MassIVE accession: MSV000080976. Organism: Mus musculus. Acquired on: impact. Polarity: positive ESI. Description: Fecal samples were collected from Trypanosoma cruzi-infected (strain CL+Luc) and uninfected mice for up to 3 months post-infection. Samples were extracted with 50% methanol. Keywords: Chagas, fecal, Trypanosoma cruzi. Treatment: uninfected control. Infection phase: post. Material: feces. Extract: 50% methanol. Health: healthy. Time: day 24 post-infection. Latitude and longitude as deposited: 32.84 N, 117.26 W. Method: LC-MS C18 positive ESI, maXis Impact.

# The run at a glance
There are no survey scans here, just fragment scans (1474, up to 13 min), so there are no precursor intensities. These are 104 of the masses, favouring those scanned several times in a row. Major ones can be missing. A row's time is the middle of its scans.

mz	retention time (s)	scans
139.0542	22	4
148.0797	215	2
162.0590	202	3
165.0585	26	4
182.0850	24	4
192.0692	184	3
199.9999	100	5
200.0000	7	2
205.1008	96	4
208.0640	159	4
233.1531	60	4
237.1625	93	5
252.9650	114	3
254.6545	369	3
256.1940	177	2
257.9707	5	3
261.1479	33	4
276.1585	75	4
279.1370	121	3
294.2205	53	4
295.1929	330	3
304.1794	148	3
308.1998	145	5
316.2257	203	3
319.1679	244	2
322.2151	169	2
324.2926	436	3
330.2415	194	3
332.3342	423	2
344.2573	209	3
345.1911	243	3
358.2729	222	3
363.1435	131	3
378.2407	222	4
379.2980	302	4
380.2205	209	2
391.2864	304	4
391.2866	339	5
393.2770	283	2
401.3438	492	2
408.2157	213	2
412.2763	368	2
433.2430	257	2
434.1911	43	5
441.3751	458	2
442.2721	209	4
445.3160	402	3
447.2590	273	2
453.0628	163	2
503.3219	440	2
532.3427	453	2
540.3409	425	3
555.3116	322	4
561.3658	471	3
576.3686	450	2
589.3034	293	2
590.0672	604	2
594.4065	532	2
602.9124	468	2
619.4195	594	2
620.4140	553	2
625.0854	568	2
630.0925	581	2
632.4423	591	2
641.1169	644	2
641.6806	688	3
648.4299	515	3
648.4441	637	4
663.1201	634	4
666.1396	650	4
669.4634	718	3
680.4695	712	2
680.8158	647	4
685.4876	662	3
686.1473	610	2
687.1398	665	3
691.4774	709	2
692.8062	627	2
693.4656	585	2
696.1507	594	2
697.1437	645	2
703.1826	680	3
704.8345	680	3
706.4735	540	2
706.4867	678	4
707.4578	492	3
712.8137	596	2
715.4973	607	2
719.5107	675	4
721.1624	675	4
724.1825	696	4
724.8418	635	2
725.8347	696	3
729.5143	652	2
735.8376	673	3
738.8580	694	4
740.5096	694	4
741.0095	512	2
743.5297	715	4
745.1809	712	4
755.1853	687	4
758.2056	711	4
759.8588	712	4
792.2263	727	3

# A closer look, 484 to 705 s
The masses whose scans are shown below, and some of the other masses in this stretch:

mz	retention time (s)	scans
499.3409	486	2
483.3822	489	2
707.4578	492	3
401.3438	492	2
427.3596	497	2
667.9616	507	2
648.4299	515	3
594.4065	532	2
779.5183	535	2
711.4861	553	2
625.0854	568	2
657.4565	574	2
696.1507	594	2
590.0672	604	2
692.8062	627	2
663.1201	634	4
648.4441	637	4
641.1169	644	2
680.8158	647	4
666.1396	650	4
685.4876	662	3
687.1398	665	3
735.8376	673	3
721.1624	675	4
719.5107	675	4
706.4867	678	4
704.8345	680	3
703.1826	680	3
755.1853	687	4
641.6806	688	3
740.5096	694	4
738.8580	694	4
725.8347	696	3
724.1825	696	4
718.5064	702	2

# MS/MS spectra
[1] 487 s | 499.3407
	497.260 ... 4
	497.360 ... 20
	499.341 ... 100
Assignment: Tentative composition C29H48NaO5+. This scan alone may not settle the call.

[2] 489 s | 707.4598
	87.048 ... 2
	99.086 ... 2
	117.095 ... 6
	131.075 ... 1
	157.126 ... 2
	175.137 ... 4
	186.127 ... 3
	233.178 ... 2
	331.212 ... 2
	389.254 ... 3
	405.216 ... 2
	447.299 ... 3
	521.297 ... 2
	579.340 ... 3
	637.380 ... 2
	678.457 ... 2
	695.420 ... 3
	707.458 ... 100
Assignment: Tentative composition C34H68NaO13+. This scan alone may not settle the call.

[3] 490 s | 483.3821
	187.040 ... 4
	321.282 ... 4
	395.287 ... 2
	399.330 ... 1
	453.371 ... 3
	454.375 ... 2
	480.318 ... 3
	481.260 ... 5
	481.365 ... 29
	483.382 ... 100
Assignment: Tentative composition C30H52NaO3+. This scan alone may not settle the call.

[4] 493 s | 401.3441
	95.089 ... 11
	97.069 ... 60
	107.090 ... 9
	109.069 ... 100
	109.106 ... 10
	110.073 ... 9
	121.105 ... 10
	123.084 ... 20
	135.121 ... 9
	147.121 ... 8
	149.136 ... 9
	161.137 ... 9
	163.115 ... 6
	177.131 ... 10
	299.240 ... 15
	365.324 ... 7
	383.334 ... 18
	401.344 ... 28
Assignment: C27H45O2+; most likely C27H44O2 as [M+H]+. No structure assigned. Some main peaks are unassigned, so the spectrum may be mixed.

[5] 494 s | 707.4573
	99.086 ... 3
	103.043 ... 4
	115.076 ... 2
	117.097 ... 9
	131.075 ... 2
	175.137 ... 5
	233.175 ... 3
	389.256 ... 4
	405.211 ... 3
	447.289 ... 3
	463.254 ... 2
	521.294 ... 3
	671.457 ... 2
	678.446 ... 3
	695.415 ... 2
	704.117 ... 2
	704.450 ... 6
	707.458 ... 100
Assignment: Tentative composition C34H68NaO13+. This scan alone may not settle the call.

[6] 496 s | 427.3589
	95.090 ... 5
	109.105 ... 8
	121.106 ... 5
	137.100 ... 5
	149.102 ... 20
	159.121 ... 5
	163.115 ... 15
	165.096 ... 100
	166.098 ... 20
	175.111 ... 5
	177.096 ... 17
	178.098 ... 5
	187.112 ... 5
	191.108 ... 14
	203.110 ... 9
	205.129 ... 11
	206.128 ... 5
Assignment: Tentative composition C29H47O2+. This scan alone may not settle the call. Some main peaks are unassigned, so the spectrum may be mixed.

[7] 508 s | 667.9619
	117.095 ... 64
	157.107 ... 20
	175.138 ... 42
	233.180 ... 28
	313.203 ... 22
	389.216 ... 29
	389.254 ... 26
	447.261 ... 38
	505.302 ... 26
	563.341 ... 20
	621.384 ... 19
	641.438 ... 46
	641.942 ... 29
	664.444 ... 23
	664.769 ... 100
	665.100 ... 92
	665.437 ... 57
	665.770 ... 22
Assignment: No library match. No confident formula.

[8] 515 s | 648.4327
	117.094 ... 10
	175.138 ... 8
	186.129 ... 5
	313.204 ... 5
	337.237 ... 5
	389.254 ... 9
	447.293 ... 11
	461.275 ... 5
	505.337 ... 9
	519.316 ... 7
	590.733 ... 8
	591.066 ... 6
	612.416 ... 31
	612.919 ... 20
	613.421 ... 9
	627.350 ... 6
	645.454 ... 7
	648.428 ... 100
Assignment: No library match. No confident formula. Mass differences fit 2 H2O to 612.416.

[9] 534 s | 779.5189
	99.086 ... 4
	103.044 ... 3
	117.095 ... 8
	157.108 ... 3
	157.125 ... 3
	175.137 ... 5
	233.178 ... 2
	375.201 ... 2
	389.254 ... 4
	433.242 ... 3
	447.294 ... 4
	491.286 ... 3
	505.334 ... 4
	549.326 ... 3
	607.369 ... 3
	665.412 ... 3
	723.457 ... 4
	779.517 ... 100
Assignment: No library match. No confident formula. Mass differences fit C4H8 to 723.457.

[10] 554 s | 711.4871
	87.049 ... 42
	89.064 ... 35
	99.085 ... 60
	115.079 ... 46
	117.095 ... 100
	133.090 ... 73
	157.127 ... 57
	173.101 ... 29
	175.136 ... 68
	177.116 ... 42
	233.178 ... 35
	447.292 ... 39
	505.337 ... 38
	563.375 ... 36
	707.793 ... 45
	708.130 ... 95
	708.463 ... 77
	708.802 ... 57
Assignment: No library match. No confident formula.

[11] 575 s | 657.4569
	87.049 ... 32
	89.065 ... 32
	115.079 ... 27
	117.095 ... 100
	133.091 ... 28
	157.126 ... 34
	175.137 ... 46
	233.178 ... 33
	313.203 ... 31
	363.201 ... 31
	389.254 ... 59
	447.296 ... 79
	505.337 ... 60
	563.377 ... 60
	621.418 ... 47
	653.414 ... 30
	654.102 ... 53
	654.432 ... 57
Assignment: Tentative composition C34H66NaO10+. The call may need more than this one scan. Some main peaks are unassigned, so the spectrum may be mixed.

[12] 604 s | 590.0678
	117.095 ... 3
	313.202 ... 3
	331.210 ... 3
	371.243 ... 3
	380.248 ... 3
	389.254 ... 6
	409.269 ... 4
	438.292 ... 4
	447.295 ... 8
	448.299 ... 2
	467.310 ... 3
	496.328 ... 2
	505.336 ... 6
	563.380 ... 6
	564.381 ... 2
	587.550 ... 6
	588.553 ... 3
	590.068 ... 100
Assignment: Likely inorganic or metal-containing ion. This scan alone may not settle the call. (p = 0.78)

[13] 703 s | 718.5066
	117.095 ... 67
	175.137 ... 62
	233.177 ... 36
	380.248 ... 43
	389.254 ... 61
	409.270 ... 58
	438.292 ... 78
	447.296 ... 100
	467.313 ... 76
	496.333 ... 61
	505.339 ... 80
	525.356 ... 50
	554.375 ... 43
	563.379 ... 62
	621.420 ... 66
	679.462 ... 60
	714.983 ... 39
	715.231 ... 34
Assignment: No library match. Ranked ion formulas (unconfirmed): C38H73NO9P+ 0.26.

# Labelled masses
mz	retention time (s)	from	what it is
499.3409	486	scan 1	tentatively C29H48NaO5+
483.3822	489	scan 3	tentatively C30H52NaO3+
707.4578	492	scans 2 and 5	tentatively C34H68NaO13+, in a PEG-type series, so probably a contaminant
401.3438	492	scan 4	probably C27H44O2 [M+H]+ (the spectrum may be mixed)
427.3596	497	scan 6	tentatively C29H47O2+ (the spectrum may be mixed)
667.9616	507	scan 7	not assigned
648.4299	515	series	likely an ethoxylated polymer, in a series with steps of C2H4O
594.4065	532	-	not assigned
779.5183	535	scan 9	not assigned
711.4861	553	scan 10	not assigned
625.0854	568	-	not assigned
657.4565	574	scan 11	tentatively C34H66NaO10+ (the spectrum may be mixed), in a PEG-type series, so probably a contaminant
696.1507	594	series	likely an ethoxylated polymer, in a series with steps of C2H4O
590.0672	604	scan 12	probably an inorganic or metal-containing ion
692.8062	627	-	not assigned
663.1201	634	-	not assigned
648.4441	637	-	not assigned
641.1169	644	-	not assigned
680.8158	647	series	likely an ethoxylated polymer, in a series with steps of C2H4O
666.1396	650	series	likely an ethoxylated polymer, in a series with steps of C2H4O
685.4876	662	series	likely an ethoxylated polymer, in a series with steps of C2H4O
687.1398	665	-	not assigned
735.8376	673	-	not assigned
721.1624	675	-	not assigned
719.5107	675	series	likely an ethoxylated polymer, in a series with steps of C2H4O
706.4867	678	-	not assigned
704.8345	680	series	likely an ethoxylated polymer, in a series with steps of C2H4O
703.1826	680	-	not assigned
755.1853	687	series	likely an ethoxylated polymer, in a series with steps of C2H4O
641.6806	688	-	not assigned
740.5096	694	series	likely an ethoxylated polymer, in a series with steps of C2H4O
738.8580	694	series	likely an ethoxylated polymer, in a series with steps of C2H4O
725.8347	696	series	likely an ethoxylated polymer, in a series with steps of C2H4O
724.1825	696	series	likely an ethoxylated polymer, in a series with steps of C2H4O
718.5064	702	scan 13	not assigned